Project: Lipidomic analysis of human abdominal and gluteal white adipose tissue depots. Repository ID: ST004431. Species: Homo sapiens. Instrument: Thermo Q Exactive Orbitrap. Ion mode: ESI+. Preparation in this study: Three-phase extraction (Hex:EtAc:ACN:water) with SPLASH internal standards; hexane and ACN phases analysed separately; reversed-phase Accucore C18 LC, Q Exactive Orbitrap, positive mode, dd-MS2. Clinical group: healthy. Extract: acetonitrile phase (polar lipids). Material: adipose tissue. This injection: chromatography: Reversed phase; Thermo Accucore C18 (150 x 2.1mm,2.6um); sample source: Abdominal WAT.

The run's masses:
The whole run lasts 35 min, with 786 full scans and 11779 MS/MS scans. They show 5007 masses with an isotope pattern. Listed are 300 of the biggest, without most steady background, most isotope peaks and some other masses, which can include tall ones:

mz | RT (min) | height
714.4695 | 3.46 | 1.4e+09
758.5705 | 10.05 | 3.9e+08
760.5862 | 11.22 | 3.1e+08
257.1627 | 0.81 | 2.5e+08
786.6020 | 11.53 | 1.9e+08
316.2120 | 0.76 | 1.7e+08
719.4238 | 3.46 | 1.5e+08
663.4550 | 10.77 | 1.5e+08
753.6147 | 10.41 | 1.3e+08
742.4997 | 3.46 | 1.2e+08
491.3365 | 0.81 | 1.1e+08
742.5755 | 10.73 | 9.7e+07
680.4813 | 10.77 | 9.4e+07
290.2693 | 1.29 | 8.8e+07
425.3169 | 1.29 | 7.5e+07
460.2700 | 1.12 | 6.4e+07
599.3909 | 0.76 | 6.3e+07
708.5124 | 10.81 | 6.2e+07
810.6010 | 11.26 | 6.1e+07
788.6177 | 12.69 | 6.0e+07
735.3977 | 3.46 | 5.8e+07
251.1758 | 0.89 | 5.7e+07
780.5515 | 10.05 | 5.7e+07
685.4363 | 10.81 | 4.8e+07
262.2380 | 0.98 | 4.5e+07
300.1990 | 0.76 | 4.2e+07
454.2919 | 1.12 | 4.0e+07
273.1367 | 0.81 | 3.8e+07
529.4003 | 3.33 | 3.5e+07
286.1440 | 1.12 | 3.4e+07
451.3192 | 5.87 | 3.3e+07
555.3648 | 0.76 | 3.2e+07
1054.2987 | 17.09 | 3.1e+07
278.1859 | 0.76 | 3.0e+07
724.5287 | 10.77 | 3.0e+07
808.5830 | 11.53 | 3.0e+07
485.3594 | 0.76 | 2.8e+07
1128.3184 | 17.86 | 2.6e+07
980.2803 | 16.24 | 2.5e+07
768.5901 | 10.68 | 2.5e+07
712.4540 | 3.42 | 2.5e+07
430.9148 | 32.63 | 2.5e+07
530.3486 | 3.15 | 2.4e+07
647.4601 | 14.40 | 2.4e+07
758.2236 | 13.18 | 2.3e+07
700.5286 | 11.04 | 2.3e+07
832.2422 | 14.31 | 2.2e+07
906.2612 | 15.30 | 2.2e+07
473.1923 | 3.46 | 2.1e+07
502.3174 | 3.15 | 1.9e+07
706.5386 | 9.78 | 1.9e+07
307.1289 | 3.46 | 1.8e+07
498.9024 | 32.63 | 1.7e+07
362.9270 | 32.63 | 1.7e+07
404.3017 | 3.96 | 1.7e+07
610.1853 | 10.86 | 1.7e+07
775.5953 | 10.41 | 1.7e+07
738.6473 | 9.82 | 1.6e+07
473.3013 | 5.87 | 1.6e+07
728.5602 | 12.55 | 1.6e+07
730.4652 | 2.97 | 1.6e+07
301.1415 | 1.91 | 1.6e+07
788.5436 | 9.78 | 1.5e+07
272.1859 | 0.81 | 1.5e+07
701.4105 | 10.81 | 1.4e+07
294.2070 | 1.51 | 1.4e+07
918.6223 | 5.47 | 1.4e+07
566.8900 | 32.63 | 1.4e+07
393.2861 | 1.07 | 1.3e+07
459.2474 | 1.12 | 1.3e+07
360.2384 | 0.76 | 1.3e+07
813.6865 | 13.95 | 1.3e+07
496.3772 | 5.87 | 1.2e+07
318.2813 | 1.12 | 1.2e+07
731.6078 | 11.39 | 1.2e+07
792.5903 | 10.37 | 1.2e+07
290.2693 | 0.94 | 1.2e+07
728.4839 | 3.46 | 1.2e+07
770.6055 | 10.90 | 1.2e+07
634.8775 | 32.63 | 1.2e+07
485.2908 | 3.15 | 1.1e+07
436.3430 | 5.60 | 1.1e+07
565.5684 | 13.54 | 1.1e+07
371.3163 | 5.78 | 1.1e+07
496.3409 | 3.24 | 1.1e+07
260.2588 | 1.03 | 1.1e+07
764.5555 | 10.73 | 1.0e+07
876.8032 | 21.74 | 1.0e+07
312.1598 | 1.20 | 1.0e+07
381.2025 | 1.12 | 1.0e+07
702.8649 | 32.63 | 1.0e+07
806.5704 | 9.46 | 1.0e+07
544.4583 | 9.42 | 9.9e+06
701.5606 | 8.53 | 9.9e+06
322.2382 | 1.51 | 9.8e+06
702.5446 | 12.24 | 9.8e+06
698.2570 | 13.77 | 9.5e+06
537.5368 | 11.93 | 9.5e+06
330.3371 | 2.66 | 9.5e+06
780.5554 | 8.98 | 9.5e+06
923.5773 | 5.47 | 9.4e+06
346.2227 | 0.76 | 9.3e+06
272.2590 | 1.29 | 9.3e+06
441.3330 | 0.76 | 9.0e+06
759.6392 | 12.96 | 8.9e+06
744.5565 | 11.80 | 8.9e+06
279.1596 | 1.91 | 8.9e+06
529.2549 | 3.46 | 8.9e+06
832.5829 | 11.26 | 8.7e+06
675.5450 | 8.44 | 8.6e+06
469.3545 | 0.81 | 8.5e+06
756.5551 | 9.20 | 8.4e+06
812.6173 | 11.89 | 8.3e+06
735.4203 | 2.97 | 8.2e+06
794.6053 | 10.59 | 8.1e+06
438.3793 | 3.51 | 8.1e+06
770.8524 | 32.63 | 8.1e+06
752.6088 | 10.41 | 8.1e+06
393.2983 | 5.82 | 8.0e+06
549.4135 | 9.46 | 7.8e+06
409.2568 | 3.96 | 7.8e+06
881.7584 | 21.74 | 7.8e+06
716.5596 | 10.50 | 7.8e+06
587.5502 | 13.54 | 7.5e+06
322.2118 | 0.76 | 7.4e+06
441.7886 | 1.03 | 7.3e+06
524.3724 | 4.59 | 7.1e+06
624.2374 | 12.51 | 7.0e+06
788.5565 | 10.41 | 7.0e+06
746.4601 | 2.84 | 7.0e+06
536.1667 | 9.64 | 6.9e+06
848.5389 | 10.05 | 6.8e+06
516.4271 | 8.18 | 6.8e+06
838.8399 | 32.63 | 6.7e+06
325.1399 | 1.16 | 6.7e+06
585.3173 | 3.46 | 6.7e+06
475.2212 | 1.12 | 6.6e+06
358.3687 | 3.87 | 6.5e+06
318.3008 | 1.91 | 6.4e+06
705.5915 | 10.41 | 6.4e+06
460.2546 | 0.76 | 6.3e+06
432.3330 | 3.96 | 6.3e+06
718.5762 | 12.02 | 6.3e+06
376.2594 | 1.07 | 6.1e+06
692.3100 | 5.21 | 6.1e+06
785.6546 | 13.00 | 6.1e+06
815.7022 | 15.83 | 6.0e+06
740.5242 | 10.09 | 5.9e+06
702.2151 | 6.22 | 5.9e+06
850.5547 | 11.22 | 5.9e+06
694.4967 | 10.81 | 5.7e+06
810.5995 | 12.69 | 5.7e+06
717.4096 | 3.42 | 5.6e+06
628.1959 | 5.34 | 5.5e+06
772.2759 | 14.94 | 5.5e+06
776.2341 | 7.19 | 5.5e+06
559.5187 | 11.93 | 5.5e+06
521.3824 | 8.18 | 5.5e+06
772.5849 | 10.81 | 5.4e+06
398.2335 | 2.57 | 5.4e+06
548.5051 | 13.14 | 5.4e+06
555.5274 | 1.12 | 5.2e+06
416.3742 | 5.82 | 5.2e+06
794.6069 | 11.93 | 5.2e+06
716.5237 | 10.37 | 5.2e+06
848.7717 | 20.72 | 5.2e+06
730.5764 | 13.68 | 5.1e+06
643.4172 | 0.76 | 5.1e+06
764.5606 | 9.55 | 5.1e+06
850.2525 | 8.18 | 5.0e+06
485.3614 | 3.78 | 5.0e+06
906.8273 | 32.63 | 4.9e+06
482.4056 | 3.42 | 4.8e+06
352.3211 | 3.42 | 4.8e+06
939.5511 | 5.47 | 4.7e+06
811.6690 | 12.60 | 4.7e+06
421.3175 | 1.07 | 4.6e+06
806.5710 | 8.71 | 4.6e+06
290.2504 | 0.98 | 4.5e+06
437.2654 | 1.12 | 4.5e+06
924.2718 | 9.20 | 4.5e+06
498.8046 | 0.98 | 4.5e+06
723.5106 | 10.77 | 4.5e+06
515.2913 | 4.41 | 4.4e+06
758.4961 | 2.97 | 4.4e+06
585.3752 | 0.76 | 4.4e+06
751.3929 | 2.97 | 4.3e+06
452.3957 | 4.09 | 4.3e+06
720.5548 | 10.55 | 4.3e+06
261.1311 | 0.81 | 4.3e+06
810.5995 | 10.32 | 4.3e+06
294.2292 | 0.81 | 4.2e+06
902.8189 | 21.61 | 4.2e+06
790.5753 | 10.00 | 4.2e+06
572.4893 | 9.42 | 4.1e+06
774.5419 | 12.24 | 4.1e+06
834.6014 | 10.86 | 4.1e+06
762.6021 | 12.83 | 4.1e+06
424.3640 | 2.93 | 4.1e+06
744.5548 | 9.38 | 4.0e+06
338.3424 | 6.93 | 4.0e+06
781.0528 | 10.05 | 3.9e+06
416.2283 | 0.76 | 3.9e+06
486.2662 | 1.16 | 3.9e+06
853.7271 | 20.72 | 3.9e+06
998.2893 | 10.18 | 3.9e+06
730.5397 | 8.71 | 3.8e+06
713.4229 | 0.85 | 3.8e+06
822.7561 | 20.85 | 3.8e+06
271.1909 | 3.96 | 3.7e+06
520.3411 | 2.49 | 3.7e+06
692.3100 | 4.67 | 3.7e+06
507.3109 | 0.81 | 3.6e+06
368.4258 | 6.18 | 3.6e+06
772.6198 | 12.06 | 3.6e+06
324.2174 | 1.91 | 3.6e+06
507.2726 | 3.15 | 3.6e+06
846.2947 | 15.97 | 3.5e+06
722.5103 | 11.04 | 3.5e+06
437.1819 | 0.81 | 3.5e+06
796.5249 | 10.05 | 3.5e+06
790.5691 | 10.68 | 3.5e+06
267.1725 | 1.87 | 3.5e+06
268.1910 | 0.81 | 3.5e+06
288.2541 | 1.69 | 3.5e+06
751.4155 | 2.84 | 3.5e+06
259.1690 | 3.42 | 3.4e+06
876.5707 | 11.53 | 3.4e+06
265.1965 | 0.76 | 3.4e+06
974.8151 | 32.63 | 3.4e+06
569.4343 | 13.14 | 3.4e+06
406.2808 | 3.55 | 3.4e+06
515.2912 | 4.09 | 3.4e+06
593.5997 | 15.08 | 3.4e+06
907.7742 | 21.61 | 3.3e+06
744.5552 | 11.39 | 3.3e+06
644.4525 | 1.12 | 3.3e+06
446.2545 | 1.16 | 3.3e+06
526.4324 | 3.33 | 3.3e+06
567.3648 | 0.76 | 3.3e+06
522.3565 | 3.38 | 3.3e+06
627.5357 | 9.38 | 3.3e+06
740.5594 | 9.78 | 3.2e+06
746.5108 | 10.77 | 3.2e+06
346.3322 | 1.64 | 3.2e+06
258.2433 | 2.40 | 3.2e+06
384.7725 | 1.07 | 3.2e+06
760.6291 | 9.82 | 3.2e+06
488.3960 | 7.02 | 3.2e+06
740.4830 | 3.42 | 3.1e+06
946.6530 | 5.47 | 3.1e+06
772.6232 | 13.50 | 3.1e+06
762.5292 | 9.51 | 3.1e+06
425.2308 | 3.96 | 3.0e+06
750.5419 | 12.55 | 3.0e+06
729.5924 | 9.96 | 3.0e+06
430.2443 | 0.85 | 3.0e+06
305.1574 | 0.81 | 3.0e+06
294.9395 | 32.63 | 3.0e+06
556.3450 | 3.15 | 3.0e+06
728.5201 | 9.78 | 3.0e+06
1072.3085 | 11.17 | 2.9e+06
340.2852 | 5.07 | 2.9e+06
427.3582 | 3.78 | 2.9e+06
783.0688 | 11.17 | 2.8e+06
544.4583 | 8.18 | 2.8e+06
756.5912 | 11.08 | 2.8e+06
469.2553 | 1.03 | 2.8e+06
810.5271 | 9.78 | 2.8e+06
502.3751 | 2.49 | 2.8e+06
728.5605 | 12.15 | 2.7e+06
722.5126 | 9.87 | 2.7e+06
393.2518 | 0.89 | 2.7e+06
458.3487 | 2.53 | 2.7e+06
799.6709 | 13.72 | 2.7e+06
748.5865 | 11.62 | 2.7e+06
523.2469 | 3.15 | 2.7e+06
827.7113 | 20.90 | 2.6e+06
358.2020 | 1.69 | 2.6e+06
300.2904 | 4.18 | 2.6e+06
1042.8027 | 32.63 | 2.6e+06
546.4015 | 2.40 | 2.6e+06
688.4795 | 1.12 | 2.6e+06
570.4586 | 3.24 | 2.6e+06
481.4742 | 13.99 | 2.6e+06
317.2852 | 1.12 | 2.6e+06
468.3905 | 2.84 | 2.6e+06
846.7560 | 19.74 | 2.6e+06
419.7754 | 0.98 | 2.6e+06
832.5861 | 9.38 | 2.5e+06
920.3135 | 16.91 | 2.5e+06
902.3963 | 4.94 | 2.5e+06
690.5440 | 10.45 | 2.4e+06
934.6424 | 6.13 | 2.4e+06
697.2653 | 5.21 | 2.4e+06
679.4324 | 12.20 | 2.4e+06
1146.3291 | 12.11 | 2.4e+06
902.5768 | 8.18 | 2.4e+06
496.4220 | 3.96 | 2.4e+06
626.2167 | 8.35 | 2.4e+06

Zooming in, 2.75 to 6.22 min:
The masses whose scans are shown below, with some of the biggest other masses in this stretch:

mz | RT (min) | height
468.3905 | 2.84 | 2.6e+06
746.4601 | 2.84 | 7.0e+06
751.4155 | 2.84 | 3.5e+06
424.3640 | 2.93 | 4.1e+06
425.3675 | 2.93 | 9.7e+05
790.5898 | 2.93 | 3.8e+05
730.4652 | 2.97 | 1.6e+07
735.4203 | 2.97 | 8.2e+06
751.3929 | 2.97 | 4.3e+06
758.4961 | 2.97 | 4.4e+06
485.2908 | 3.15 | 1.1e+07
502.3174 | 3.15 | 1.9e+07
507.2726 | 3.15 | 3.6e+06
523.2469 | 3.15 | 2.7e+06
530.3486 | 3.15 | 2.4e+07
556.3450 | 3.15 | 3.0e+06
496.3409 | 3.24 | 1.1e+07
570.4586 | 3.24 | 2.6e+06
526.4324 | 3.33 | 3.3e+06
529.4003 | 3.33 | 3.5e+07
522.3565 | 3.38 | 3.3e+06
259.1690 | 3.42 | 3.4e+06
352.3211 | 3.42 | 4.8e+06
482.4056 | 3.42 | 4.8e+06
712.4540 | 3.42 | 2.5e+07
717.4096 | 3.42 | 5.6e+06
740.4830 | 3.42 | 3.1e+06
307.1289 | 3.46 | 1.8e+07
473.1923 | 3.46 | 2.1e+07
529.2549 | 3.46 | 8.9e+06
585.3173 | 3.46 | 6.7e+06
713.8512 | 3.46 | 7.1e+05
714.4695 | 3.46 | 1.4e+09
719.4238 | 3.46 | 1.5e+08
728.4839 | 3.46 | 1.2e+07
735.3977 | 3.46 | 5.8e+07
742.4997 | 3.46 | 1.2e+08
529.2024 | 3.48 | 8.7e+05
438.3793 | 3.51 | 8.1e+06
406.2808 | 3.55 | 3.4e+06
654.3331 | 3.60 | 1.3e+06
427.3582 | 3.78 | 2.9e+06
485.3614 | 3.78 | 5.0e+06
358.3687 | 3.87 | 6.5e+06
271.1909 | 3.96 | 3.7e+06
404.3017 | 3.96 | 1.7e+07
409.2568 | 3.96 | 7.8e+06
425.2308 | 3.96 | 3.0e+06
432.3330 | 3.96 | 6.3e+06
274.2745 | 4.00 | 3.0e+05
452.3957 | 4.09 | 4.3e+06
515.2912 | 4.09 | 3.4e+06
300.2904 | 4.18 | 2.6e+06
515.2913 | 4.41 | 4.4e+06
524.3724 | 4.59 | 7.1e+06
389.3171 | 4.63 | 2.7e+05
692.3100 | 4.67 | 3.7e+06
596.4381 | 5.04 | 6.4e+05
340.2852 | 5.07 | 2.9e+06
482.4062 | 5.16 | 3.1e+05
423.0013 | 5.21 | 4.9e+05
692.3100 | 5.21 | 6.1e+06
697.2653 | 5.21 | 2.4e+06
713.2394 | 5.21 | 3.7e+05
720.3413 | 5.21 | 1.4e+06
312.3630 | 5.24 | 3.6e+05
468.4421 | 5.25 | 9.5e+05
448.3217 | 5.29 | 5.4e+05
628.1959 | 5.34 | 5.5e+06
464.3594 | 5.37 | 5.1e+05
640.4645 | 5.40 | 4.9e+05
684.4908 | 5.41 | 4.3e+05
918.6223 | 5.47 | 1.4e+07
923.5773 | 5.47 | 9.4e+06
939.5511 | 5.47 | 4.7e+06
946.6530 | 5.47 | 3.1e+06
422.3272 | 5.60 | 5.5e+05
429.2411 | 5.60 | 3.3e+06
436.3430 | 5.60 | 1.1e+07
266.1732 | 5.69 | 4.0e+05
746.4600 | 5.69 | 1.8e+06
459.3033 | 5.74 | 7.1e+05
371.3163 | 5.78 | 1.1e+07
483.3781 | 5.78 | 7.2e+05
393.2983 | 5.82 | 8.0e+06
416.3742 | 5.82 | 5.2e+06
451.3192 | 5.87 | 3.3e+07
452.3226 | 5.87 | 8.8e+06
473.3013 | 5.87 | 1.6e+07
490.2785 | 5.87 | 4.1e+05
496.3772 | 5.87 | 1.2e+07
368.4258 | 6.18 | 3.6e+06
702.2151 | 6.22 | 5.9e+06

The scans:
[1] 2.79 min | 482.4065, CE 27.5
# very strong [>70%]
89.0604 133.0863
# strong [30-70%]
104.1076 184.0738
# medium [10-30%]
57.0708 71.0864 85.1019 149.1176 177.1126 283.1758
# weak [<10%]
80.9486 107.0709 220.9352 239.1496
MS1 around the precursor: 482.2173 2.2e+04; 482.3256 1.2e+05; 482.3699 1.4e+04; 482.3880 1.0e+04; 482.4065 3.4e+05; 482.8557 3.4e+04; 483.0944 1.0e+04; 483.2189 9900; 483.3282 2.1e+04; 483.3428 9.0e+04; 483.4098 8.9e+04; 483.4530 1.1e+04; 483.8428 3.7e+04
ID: Fragments with one fitting formula: 149.1176 C7H17O3+, 133.0863 C6H13O3+, 107.0709 C4H11O3+, 104.1076 C5H14NO+, 89.0604 C4H9O2+, 85.1019 C6H13+. Often a marker: 133.0863 (polyethylene glycol unit), 104.1076 (choline), 89.0604 (polyethylene glycol unit); isomers are possible.

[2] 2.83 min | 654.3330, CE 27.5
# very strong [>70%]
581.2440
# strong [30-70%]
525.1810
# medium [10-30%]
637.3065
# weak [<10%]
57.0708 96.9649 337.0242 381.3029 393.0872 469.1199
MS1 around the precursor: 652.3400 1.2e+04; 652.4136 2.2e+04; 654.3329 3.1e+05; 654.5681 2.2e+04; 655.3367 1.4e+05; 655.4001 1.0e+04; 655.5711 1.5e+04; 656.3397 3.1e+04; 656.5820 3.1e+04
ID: Ion formula probably C33H54NO8P2+.
Peak assignments:
- 57.0708: C4H9+
- 393.0872: C15H23O8P2+
- 525.1810: C25H35O8P2+ loss of C8H19N
- 581.2440: C29H43O8P2+ loss of C4H11N
- 637.3065: C33H51O8P2+ loss of NH3
Chance of each structure for C33H50O8P2 [M+NH4]+:
- CC(C)(C)c1ccc(OP2(=O)OCC3(CO2)COP(=O)(Oc2ccc(C(C)(C)C)cc2C(C)(C)C)OC3)c(C(C)(C)C)c1 (28%)
- something else (72%)

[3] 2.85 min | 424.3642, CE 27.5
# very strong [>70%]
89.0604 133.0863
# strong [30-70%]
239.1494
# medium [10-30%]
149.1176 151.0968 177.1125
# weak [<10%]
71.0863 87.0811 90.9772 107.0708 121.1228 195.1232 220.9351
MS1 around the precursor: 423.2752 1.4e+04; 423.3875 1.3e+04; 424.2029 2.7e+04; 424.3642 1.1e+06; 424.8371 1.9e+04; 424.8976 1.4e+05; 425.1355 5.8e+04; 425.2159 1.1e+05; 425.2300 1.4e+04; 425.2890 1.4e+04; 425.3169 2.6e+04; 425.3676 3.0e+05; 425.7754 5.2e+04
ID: [M+NH4]+ of C22H46O6; probably Laureth-5, CCCCCCCCCCCCOCCOCCOCCOCCOCCO or a near isomer. Likely class: Organooxygen compounds.
Peak assignments:
- 87.0811: C5H11O+
- 107.0708: C4H11O3+
- 149.1176: C7H17O3+
- 151.0968: C6H15O4+
- 195.1232: C8H19O5+
- 239.1494: C10H23O6+ loss of C12H27N
Chance of each structure for C22H46O6 [M+NH4]+:
- Laureth-5, CCCCCCCCCCCCOCCOCCOCCOCCOCCO (24%)
- CCCCCCCCCCC(C)OCCOCCOCCOCCOCCO (17%)
- CCCCCCCCCC(CC)OCCOCCOCCOCCOCCO (9%)
- CCCCCCCC(CCCC)OCCOCCOCCOCCOCCO (4%)
- something else (46%)

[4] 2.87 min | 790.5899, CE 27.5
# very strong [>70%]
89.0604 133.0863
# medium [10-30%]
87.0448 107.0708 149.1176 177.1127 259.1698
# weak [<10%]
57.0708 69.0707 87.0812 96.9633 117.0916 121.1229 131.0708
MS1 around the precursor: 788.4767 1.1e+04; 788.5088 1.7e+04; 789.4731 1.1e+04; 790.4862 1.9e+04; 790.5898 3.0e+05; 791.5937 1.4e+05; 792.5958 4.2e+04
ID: Ion formula probably C39H84NO14+.
Peak assignments:
- 69.0707: C5H9+
- 87.0448: C4H7O2+
- 87.0812: C5H11O+
- 89.0604: C4H9O2+
- 107.0708: C4H11O3+
- 131.0708: C6H11O3+
- 133.0863: C6H13O3+
- 149.1176: C7H17O3+
- 177.1127: C8H17O4+
- 259.1698: C17H23O2+
Chance of each structure for C39H80O14 [M+NH4]+:
- CCCCCCCCCCCCCOCCOCCOCCOCCOCCOCCOCCOCCOCCOCCOCCOCCOCCO (47%)
- something else (53%)

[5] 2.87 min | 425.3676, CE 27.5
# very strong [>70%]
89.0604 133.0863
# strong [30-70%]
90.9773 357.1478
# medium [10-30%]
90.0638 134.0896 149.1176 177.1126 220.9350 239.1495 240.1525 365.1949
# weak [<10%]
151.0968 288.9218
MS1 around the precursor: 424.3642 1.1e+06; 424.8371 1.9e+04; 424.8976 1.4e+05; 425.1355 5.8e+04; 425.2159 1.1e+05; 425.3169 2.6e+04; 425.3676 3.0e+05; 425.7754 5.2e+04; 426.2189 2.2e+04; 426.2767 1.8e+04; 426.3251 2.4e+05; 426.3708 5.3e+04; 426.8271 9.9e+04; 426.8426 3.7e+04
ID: [M+NH4]+ of C22H46O6; probably Laureth-5, CCCCCCCCCCCCOCCOCCOCCOCCOCCO or a near isomer. Likely class: Organooxygen compounds. What was isolated is the M+1 isotope of that ion. The spectrum may be mixed.

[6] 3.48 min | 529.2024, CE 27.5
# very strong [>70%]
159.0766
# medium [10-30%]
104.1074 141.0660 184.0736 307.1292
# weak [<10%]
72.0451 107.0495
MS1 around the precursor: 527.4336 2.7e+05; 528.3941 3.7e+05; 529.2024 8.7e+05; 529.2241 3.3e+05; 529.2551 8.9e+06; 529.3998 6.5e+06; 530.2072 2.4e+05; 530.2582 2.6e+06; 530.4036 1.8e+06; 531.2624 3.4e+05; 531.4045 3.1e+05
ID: Fragments with one fitting formula: 159.0766 C6H11N2O3+, 141.0660 C6H9N2O2+, 107.0495 C7H7O+, 104.1074 C5H14NO+. Ranked ion formulas (unconfirmed): C23H33N2O12+ 0.18. The spectrum may be mixed.

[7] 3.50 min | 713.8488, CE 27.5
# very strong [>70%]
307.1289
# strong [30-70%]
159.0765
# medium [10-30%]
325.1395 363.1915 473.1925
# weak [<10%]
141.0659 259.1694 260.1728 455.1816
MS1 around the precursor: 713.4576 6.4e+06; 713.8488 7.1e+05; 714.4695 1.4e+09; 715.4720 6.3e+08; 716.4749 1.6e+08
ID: Fragments with one fitting formula: 159.0765 C6H11N2O3+, 141.0659 C6H9N2O2+. The spectrum may be mixed.

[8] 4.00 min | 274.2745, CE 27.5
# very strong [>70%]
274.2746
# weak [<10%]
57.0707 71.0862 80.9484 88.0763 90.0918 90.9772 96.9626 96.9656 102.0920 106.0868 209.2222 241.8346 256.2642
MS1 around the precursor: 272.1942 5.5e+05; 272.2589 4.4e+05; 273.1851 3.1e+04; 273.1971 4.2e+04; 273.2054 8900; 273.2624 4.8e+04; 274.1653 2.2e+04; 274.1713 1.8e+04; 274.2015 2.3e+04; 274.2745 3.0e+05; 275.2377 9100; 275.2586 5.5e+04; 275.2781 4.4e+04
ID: Ion formula C16H36NO2+; adduct and structure open.

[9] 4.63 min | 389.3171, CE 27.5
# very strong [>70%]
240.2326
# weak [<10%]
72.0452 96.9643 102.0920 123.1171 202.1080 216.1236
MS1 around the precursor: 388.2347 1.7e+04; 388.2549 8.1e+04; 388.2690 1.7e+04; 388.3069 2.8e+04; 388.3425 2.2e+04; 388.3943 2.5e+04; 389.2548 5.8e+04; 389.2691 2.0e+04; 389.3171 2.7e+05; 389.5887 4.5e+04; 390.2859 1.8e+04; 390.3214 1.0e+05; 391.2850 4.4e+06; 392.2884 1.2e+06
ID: Ranked ion formulas (unconfirmed): C24H41N2O2+ 0.95. The first would be C24H40N2O2 as [M+H]+. If C24H41N2O2+: fragment formulas: 240.2326 C15H30NO+, 123.1171 C9H15+, 102.0920 C5H12NO+, 72.0452 C3H6NO+.

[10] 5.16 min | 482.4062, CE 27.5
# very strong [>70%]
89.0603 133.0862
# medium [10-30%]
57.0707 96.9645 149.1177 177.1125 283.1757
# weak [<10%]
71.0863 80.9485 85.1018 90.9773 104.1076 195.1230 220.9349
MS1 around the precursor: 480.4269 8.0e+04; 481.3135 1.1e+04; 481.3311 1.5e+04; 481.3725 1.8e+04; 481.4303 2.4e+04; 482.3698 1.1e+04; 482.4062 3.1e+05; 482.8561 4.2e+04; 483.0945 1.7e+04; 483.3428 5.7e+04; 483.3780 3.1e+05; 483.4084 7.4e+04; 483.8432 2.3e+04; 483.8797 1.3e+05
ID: C25H56NO7+; most likely C25H52O7 as [M+NH4]+. No structure assigned. Likely class: Organooxygen compounds.
Peak assignments:
- 57.0707: C4H9+
- 71.0863: C5H11+
- 85.1018: C6H13+
- 149.1177: C7H17O3+
- 195.1230: C8H19O5+
- 283.1757: C12H27O7+ loss of C13H29N
Chance of each structure for C25H52O7 [M+NH4]+:
- CCCCCCCCCCCCCOCCOCCOCCOCCOCCOCCO (15%)
- CCCCCCCCCCCC(C)OCCOCCOCCOCCOCCOCCO (in silico) (8%)
- something else (77%)

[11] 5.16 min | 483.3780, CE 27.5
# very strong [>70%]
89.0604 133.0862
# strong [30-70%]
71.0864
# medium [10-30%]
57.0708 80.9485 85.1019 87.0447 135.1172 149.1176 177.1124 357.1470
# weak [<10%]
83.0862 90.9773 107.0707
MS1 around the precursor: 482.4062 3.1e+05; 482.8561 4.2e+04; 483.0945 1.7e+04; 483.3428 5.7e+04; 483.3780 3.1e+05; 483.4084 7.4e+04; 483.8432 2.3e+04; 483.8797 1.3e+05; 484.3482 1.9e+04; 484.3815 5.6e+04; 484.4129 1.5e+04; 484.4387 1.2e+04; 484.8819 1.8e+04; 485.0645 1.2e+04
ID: Fragments with one fitting formula: 149.1176 C7H17O3+, 135.1172 C10H15+, 133.0862 C6H13O3+, 107.0707 C4H11O3+, 89.0604 C4H9O2+, 87.0447 C4H7O2+, 85.1019 C6H13+, 83.0862 C6H11+. Often a marker: 133.0862 (polyethylene glycol unit), 89.0604 (polyethylene glycol unit); isomers are possible.

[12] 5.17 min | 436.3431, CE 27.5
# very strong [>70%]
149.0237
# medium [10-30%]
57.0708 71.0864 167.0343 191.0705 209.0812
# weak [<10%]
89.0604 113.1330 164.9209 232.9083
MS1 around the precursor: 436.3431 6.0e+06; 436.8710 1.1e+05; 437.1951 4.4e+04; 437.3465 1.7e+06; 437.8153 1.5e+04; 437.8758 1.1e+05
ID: Tentatively Diisononyl phthalate, CC(C)CCCCCCOC(=O)c1ccccc1C(=O)OCCCCCCC(C)C or a related isomer (C26H42O4, [M+NH4]+). Likely class: Benzene and substituted derivatives.
Peak assignments:
- 57.0708: C4H9+
- 71.0864: C5H11+
- 149.0237: C8H5O3+
- 167.0343: C8H7O4+
- 191.0705: C11H11O3+
- 209.0812: C11H13O4+
Chance of each structure for C26H42O4 [M+NH4]+:
- Diisononyl phthalate, CC(C)CCCCCCOC(=O)c1ccccc1C(=O)OCCCCCCC(C)C (27%)
- 3-O-pentadecyl 1-O-propyl benzene-1,3-dicarboxylate, CCCCCCCCCCCCCCCOC(=O)c1cccc(C(=O)OCCC)c1 (3%)
- Dinonyl phthalate, CCCCCCCCCOC(=O)c1ccccc1C(=O)OCCCCCCCCC (3%)
- Octyl decyl phthalate, CCCCCCCCCCOC(=O)c1ccccc1C(=O)OCCCCCCCC (3%)
- something else (64%)

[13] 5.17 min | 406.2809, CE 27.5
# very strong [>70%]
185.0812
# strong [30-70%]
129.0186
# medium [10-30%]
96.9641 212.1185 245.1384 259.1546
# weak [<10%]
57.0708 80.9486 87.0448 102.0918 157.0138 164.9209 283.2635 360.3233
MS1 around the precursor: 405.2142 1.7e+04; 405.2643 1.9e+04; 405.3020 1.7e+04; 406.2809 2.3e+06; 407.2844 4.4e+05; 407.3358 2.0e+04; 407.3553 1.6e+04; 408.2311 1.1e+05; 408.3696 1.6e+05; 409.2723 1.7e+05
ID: Tentatively CCCCCCOC(=O)C(O)(CC(=O)OCCCC)CC(=O)OCCCC or a related isomer (C20H36O7, [M+NH4]+). Likely class: Carboxylic acids and derivatives.
Peak assignments:
- 57.0708: C4H9+
- 87.0448: C4H7O2+
- 129.0186: C5H5O4+
- 157.0138: C6H5O5+
- 185.0812: C9H13O4+
- 245.1384: C12H21O5+ loss of C8H19NO2
- 259.1546: C13H23O5+ loss of C7H17NO2
- 283.2635: C18H35O2+ loss of C2H5NO5
Chance of each structure for C20H36O7 [M+NH4]+:
- CCCCCCOC(=O)C(O)(CC(=O)OCCCC)CC(=O)OCCCC (41%)
- CCCCCCOC(=O)CC(O)(CC(=O)OCCCC)C(=O)OCCCC (in silico) (7%)
- something else (52%)

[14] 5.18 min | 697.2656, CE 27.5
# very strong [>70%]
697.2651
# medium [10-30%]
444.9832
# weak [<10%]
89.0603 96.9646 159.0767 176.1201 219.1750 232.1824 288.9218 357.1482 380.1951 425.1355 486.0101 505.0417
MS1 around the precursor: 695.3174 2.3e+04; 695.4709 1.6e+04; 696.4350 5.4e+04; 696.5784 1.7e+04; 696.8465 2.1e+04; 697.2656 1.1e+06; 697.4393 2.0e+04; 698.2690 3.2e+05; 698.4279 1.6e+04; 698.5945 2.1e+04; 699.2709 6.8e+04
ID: Fragments with one fitting formula: 159.0767 C6H11N2O3+, 89.0603 C4H9O2+.

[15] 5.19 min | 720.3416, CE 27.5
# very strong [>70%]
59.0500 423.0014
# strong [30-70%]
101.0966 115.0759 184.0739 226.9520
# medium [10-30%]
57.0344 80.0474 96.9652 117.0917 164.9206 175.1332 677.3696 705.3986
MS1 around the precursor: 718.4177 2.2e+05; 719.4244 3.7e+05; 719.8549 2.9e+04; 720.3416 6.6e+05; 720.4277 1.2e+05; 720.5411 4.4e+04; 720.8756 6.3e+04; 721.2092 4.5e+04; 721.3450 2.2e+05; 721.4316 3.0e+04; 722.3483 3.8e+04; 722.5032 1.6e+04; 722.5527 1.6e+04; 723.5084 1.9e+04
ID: Fragments with one fitting formula: 117.0917 C6H13O2+, 115.0759 C6H11O2+, 101.0966 C6H13O+.

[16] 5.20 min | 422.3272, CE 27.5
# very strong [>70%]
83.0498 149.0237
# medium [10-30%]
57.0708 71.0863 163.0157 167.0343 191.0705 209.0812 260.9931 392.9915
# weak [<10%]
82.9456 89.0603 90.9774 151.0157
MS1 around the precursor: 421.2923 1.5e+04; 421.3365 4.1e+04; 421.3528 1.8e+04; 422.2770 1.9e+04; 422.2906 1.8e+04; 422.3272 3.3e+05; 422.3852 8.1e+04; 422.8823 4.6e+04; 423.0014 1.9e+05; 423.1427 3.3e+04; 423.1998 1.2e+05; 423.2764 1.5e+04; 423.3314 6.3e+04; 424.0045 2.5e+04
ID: C25H44NO4+; most likely C25H40O4 as [M+NH4]+. No structure assigned. Likely class: Benzene and substituted derivatives.
Peak assignments:
- 57.0708: C4H9+
- 71.0863: C5H11+
- 83.0498: C5H7O+
- 149.0237: C8H5O3+
- 167.0343: C8H7O4+
- 191.0705: C11H11O3+
- 209.0812: C11H13O4+
Chance of each structure for C25H40O4 [M+NH4]+:
- 1-O-propyl 4-O-tetradecyl benzene-1,4-dicarboxylate, CCCCCCCCCCCCCCOC(=O)c1ccc(C(=O)OCCC)cc1 (18%)
- something else (82%)

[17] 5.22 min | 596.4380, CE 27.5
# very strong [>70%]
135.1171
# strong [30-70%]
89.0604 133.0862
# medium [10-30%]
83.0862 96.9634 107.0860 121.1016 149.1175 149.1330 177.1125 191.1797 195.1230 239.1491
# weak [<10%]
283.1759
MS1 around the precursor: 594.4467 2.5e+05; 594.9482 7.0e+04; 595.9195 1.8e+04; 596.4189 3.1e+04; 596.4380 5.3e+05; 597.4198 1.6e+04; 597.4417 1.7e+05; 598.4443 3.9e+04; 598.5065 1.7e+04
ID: Ion formula probably C30H62NO10+.
Peak assignments:
- 83.0862: C6H11+
- 89.0604: C4H9O2+
- 107.0860: C8H11+
- 121.1016: C9H13+
- 133.0862: C6H13O3+
- 135.1171: C10H15+
- 149.1175: C7H17O3+
- 149.1330: C11H17+
- 177.1125: C8H17O4+
- 191.1797: C14H23+
- 195.1230: C8H19O5+
- 239.1491: C10H23O6+
- 283.1759: C12H27O7+

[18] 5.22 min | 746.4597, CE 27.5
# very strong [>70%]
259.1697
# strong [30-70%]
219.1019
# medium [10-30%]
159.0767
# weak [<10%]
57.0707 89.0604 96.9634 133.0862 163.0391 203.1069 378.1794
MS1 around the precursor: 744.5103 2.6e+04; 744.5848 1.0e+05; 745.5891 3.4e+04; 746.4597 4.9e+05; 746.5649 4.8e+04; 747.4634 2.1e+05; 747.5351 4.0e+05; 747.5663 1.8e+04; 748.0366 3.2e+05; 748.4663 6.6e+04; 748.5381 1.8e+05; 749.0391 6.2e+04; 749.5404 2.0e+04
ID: Fragments with one fitting formula: 159.0767 C6H11N2O3+. Ranked ion formulas (unconfirmed): C38H65N3NaO10+ 0.46.

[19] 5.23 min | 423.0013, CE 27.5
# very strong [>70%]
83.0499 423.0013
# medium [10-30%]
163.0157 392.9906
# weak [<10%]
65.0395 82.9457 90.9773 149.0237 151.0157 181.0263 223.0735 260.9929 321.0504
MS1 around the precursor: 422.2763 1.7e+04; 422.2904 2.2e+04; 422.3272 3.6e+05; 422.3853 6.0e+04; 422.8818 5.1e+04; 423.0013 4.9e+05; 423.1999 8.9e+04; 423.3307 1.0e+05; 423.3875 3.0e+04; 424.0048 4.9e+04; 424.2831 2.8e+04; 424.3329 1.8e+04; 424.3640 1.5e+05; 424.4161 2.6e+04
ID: Neutral losses: CH2O to 392.9906. Fragments with one fitting formula: 83.0499 C5H7O+.

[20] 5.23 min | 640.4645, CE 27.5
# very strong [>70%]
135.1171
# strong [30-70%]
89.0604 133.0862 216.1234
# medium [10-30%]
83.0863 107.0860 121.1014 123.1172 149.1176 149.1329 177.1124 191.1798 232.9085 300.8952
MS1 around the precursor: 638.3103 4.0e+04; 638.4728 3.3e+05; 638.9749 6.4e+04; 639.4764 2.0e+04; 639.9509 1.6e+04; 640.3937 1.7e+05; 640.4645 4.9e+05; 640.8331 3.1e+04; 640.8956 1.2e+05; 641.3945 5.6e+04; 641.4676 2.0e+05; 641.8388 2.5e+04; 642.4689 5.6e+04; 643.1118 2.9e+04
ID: Ion formula probably C32H66NO11+. This spectrum alone may not be enough to confirm it.
Peak assignments:
- 83.0863: C6H11+
- 89.0604: C4H9O2+
- 107.0860: C8H11+
- 121.1014: C9H13+
- 123.1172: C9H15+
- 133.0862: C6H13O3+
- 135.1171: C10H15+
- 149.1176: C7H17O3+
- 149.1329: C11H17+
- 177.1124: C8H17O4+
- 191.1798: C14H23+
- 216.1234: C10H18NO4+

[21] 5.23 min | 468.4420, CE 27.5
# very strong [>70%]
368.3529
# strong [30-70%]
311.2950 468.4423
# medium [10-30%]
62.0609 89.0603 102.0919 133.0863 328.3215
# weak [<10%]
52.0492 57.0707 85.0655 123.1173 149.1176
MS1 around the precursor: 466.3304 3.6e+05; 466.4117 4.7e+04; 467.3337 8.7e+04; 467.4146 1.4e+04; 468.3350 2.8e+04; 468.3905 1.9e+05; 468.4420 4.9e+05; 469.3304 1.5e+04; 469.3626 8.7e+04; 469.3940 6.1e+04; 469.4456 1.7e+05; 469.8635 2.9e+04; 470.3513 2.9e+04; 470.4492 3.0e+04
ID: Tentatively CCCCCCCCCCCCCCCCCC(=O)OCCN1C(C)(C)CC(O)CC1(C)C or a related isomer (C29H57NO3, [M+H]+).
Peak assignments:
- 57.0707: C4H9+
- 62.0609: C2H8NO+
- 85.0655: C5H9O+
- 102.0919: C5H12NO+
- 123.1173: C9H15+
- 311.2950: C20H39O2+ loss of C9H19NO
- 328.3215: C20H42NO2+ loss of C9H16O
- 368.3529: C23H46NO2+ loss of C6H12O
- 468.4423: precursor

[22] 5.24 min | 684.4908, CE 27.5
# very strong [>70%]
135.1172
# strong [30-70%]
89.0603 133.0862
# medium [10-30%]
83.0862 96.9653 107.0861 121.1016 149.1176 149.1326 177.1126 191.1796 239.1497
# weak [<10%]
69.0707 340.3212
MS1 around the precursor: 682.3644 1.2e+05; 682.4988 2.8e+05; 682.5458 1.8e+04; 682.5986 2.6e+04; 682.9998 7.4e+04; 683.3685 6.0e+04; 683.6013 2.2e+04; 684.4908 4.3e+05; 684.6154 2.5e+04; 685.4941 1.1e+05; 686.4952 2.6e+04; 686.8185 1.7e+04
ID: Ion formula probably C34H70NO12+.
Peak assignments:
- 69.0707: C5H9+
- 83.0862: C6H11+
- 89.0603: C4H9O2+
- 107.0861: C8H11+
- 121.1016: C9H13+
- 133.0862: C6H13O3+
- 135.1172: C10H15+
- 149.1176: C7H17O3+
- 149.1326: C11H17+
- 177.1126: C8H17O4+
- 191.1796: C14H23+
- 239.1497: C10H23O6+
- 340.3212: C21H42NO2+
Chance of each structure for C34H66O12 [M+NH4]+:
- CC(C)CC(C)(C#CC(C)(CC(C)C)OCCOCCOCCOCCOCCO)OCCOCCOCCOCCOCCO (35%)
- something else (65%)

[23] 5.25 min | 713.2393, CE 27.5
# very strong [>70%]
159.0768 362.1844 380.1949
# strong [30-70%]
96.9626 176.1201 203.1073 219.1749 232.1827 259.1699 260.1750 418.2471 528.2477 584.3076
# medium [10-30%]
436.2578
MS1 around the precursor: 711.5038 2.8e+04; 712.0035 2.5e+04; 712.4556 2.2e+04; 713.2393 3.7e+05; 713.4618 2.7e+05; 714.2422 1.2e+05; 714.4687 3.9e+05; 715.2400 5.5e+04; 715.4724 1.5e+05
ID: Fragments with one fitting formula: 159.0768 C6H11N2O3+.

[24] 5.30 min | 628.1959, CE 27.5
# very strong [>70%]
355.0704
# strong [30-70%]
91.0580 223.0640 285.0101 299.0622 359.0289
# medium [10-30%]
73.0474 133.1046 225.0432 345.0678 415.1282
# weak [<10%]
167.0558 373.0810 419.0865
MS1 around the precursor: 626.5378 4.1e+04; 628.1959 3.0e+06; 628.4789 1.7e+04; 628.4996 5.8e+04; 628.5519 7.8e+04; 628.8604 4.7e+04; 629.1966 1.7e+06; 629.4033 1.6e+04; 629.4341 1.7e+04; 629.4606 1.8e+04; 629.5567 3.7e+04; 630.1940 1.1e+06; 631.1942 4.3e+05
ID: Reads as siloxane background ion.

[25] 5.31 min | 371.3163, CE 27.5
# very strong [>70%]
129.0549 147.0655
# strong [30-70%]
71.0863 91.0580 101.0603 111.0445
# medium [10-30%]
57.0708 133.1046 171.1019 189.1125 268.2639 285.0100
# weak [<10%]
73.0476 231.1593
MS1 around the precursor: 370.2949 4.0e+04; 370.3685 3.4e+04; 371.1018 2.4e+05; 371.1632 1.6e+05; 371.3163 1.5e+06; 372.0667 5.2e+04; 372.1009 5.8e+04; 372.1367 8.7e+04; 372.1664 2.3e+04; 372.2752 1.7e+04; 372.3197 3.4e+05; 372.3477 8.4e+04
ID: Likely Di(2-ethylhexyl) adipate, CCCCC(CC)COC(=O)CCCCC(=O)OCC(CC)CCCC (C22H42O4, [M+H]+). Likely class: Fatty Acyls.
Peak assignments:
- 57.0708: C4H9+ (piece *CCCC)
- 71.0863: C5H11+
- 101.0603: C5H9O2+
- 111.0445: C6H7O2+
- 129.0549: C6H9O3+
- 147.0655: C6H11O4+
- 171.1019: C9H15O3+
- 189.1125: C9H17O4+ loss of C13H26
- 231.1593: C12H23O4+ loss of C10H20
Chance of each structure for C22H42O4 [M+H]+:
- Di(2-ethylhexyl) adipate, CCCCC(CC)COC(=O)CCCCC(=O)OCC(CC)CCCC (86%)
- something else (14%)

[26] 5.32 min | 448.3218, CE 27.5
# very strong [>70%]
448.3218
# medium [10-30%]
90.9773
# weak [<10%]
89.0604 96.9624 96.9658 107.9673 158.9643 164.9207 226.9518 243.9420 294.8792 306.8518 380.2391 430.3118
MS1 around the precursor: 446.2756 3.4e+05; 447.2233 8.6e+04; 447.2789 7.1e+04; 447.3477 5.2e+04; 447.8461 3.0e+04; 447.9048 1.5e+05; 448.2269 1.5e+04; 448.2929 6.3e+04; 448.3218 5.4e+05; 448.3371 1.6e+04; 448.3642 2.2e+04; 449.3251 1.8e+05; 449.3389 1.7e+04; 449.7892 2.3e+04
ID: Neutral losses: H2O to 430.3118. Fragments with one fitting formula: 89.0604 C4H9O2+. Often a marker: 89.0604 (polyethylene glycol unit); isomers are possible.

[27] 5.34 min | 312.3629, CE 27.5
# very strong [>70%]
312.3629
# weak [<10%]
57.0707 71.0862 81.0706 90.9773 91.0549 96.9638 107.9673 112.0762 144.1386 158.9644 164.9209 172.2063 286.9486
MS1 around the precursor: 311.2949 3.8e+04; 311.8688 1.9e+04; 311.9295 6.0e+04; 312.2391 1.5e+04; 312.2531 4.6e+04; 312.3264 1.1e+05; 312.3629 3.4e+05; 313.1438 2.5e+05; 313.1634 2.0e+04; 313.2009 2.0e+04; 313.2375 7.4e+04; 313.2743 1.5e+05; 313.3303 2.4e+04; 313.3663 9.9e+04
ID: Fragments with one fitting formula: 172.2063 C11H26N+, 112.0762 C6H10NO+, 91.0549 C7H7+, 81.0706 C6H9+, 71.0862 C5H11+. Often a marker: 91.0549 (benzyl or tropylium); isomers are possible.

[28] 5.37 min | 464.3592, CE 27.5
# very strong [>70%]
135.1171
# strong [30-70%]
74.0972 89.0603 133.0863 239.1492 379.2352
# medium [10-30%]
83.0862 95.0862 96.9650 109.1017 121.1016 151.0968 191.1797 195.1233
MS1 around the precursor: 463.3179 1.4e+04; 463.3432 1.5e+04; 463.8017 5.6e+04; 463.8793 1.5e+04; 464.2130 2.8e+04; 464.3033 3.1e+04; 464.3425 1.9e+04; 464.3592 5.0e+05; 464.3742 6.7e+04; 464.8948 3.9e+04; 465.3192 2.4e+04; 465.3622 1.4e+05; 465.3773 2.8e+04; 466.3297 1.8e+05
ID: Ion formula probably C24H50NO7+. This spectrum alone may not be enough to confirm it.
Peak assignments:
- 83.0862: C6H11+
- 95.0862: C7H11+
- 109.1017: C8H13+
- 121.1016: C9H13+
- 135.1171: C10H15+
- 151.0968: C6H15O4+
- 191.1797: C14H23+
- 195.1233: C8H19O5+
- 239.1492: C10H23O6+

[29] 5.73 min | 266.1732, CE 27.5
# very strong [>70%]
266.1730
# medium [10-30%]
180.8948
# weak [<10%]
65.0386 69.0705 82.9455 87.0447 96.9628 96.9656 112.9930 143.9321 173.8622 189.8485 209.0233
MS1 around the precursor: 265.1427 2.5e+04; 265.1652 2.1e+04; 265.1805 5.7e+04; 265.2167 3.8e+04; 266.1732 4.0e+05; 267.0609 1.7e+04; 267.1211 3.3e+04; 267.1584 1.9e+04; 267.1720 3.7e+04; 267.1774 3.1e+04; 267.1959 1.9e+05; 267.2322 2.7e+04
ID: Fragments with one fitting formula: 87.0447 C4H7O2+, 69.0705 C5H9+, 65.0386 C5H5+.

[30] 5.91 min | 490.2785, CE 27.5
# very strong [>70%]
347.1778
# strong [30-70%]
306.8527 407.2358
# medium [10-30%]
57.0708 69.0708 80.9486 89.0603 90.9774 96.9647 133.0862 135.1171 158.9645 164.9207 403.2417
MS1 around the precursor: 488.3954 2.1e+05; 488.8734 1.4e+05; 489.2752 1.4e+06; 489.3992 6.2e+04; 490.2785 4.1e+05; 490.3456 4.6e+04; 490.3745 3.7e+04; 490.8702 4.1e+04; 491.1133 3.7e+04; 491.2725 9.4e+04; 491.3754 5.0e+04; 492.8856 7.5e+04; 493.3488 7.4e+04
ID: Ion formula probably C22H45KNO8+. Another ion of the same compound would help confirm this. Much of the strong signal is not assigned to this ion.

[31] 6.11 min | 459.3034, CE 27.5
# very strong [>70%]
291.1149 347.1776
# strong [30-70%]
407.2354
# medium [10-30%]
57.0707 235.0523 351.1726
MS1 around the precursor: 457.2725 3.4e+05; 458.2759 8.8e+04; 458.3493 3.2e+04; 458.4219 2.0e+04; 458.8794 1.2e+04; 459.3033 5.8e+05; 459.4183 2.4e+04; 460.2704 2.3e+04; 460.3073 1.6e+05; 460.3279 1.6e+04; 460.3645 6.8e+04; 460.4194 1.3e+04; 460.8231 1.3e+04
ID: Tentatively bis(2,4-ditert-butylphenyl) hydrogen phosphite, CC(C)(C)c1ccc(OP(O)Oc2ccc(C(C)(C)C)cc2C(C)(C)C)c(C(C)(C)C)c1 (C28H43O3P, [M+H]+). Likely class: Benzene and substituted derivatives.
Peak assignments:
- 57.0707: C4H9+
- 235.0523: C12H12O3P+
- 291.1149: C16H20O3P+ loss of C12H24
- 347.1776: C20H28O3P+ loss of C8H16
Chance of each structure for C28H43O3P [M+H]+:
- bis(2,4-ditert-butylphenyl) hydrogen phosphite, CC(C)(C)c1ccc(OP(O)Oc2ccc(C(C)(C)C)cc2C(C)(C)C)c(C(C)(C)C)c1 (60%)
- something else (40%)

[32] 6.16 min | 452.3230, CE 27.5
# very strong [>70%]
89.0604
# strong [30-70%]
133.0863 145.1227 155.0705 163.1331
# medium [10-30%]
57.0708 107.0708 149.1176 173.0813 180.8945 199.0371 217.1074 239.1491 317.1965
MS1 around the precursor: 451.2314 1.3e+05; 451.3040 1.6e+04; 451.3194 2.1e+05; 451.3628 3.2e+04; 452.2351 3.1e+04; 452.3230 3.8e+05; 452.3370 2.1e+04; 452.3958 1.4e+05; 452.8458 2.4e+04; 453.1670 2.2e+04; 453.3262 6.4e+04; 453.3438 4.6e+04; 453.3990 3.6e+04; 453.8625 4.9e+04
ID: Likely Bis[2-(2-butoxyethoxy)ethyl] hexandioate, CCCCOCCOCCOC(=O)CCCCC(=O)OCCOCCOCCCC (C22H42O8, [M+NH4]+).
Peak assignments:
- 57.0708: C4H9+ (piece *CCCC)
- 89.0604: C4H9O2+
- 107.0708: C4H11O3+
- 133.0863: C6H13O3+
- 145.1227: C8H17O2+ (piece *CCOCCOCCCC)
- 149.1176: C7H17O3+
- 155.0705: C8H11O3+
- 163.1331: C8H19O3+ (piece *OCCOCCOCCCC)
- 173.0813: C8H13O4+
- 217.1074: C10H17O5+
- 239.1491: C10H23O6+
Chance of each structure for C22H42O8 [M+NH4]+:
- Bis[2-(2-butoxyethoxy)ethyl] hexandioate, CCCCOCCOCCOC(=O)CCCCC(=O)OCCOCCOCCCC (71%)
- something else (29%)

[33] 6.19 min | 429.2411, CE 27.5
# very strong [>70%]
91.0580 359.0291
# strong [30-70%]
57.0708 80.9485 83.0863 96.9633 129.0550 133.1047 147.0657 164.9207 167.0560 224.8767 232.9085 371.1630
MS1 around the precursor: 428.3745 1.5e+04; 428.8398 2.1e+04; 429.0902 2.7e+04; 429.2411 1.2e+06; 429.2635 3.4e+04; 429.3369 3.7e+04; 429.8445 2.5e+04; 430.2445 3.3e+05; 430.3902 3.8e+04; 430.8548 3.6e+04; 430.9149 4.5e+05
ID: Probably not a sample metabolite as such: magnesium adduct ion, MgC14H37N4O9+. This scan alone may not settle the call.

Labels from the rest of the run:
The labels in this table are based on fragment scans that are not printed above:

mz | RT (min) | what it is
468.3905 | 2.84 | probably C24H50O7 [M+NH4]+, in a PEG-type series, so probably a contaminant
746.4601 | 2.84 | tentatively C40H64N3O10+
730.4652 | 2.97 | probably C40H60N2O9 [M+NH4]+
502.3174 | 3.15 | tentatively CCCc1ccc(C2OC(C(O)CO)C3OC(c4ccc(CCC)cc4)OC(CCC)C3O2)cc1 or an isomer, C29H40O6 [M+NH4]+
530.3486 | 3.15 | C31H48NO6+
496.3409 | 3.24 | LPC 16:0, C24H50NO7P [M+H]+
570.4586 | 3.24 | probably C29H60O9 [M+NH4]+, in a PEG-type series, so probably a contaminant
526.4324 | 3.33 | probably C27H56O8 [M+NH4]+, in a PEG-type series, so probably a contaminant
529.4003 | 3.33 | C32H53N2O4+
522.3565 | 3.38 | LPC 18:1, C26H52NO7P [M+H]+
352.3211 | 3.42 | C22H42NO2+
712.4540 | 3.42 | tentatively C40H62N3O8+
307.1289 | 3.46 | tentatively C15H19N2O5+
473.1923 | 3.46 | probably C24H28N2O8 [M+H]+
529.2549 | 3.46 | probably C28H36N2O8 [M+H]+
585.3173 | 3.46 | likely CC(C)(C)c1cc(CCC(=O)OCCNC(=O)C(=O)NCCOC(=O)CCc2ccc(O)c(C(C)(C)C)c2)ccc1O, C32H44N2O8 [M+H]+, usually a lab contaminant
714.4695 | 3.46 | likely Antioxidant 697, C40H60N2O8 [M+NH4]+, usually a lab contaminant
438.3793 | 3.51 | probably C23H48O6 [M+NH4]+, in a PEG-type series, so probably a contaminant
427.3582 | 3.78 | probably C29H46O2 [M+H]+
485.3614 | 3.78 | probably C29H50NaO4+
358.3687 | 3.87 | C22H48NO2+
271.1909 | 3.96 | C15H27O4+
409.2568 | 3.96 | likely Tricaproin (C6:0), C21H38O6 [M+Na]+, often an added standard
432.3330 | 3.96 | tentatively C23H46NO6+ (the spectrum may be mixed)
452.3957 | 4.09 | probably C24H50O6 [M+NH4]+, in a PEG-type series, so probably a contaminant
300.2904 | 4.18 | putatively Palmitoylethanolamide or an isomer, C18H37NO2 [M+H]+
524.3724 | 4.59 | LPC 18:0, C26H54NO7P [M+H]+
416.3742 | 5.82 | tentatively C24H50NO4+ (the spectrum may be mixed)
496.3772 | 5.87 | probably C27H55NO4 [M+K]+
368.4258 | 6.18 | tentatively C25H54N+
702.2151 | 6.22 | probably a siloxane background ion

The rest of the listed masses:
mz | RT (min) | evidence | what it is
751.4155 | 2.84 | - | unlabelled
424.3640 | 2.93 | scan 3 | likely Laureth-5 or an isomer, C22H46O6 [M+NH4]+, usually a lab contaminant
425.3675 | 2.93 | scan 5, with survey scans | probably an isotope peak of 424.3640
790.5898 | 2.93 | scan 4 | tentatively C39H84NO14+
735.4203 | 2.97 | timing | probably [M+Na]+ of the molecule that gives 730.4652 (C40H60N2O9)
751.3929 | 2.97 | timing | probably [M+K]+ of the molecule that gives 730.4652 (C40H60N2O9)
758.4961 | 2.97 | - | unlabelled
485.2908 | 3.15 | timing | probably [M+H]+ of the molecule that gives 502.3174 (C29H40O6)
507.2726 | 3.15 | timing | probably [M+Na]+ of the molecule that gives 502.3174 (C29H40O6)
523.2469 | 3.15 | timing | probably [M+K]+ of the molecule that gives 502.3174 (C29H40O6)
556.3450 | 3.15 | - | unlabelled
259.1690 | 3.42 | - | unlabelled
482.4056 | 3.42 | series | likely a PEG-type polymer or detergent, in a series 44.026 Da apart in neutral mass
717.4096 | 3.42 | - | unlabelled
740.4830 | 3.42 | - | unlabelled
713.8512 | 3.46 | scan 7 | unlabelled
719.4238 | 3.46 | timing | probably [M+Na]+ of the molecule that gives 714.4695 (likely Antioxidant 697), usually a lab contaminant
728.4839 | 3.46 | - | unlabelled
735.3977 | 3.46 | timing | probably [M+K]+ of the molecule that gives 714.4695 (likely Antioxidant 697), usually a lab contaminant
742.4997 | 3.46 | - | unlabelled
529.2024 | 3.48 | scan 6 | unlabelled
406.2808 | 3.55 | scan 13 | tentatively CCCCCCOC(=O)C(O)(CC(=O)OCCCC)CC(=O)OCCCC or an isomer, C20H36O7 [M+NH4]+, usually a lab contaminant
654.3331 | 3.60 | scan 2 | tentatively C33H54NO8P2+
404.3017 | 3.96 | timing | probably [M+NH4]+ of the molecule that gives 409.2568 (likely Tricaproin (C6:0)), often an added standard
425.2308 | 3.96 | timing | probably [M+K]+ of the molecule that gives 409.2568 (likely Tricaproin (C6:0)), often an added standard
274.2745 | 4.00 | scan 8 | probably C16H36NO2+
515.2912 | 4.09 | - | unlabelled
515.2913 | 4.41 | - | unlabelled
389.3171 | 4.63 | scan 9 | unlabelled
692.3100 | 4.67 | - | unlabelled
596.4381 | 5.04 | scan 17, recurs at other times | tentatively C30H62NO10+ (perhaps background, or a peak's tail)
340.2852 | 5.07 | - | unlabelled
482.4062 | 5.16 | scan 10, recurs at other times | probably C25H52O7 [M+NH4]+ (perhaps background, or a peak's tail)
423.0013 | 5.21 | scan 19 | unlabelled
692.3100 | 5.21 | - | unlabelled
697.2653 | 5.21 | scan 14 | unlabelled
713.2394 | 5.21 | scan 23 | unlabelled
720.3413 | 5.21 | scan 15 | unlabelled
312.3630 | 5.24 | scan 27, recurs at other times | unlabelled (perhaps background, or a peak's tail)
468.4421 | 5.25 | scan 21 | tentatively CCCCCCCCCCCCCCCCCC(=O)OCCN1C(C)(C)CC(O)CC1(C)C or an isomer, C29H57NO3 [M+H]+, usually a lab contaminant
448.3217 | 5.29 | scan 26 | unlabelled
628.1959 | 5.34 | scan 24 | probably a siloxane background ion
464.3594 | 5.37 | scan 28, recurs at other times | tentatively C24H50NO7+ (perhaps background, or a peak's tail)
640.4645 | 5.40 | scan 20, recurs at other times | tentatively C32H66NO11+ (perhaps background, or a peak's tail)
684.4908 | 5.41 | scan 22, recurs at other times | tentatively C34H70NO12+ (perhaps background, or a peak's tail)
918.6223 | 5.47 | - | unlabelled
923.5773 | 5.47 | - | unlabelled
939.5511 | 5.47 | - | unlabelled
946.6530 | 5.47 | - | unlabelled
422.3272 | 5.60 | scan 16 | probably C25H40O4 [M+NH4]+
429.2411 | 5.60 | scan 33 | probably a magnesium adduct ion
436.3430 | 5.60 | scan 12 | tentatively Diisononyl phthalate or an isomer, C26H42O4 [M+NH4]+, usually a lab contaminant
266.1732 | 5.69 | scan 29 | unlabelled
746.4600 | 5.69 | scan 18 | unlabelled
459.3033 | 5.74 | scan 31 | tentatively bis(2,4-ditert-butylphenyl) hydrogen phosphite, C28H43O3P [M+H]+, usually a lab contaminant
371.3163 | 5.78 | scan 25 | likely Di(2-ethylhexyl) adipate, C22H42O4 [M+H]+, usually a lab contaminant
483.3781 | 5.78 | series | likely a PEG-type polymer or detergent, in a series 44.026 Da apart in neutral mass
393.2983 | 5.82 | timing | probably [M+Na]+ of the molecule that gives 371.3163 (likely Di(2-ethylhexyl) adipate), usually a lab contaminant
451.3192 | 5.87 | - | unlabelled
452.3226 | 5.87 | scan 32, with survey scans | probably an isotope peak of 451.3192, and not the ion that its scan alone suggests
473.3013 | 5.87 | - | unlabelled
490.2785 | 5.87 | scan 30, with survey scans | probably an isotope peak of 489.2753, and not the ion that its scan alone suggests

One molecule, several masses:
- At 2.97 min, 3 masses probably come from one molecule, C40H60N2O9: 730.4652 [M+NH4]+, 735.4203 [M+Na]+ and 751.3929 [M+K]+.
- At 3.15 min, 4 masses probably come from one molecule, tentatively CCCc1ccc(C2OC(C(O)CO)C3OC(c4ccc(CCC)cc4)OC(CCC)C3O2)cc1 or an isomer (C29H40O6): 502.3174 [M+NH4]+, 485.2908 [M+H]+, 507.2726 [M+Na]+ and 523.2469 [M+K]+.
- At 3.46 min, 3 masses probably come from one molecule, likely Antioxidant 697 (C40H60N2O8), usually a lab contaminant: 714.4695 [M+NH4]+, 719.4238 [M+Na]+ and 735.3977 [M+K]+.
- At 3.96 min, 3 masses probably come from one molecule, likely Tricaproin (C6:0) (C21H38O6), often an added standard: 409.2568 [M+Na]+, 404.3017 [M+NH4]+ and 425.2308 [M+K]+.
- At 5.78 min, 2 masses probably come from one molecule, likely Di(2-ethylhexyl) adipate (C22H42O4), usually a lab contaminant: 371.3163 [M+H]+ and 393.2983 [M+Na]+.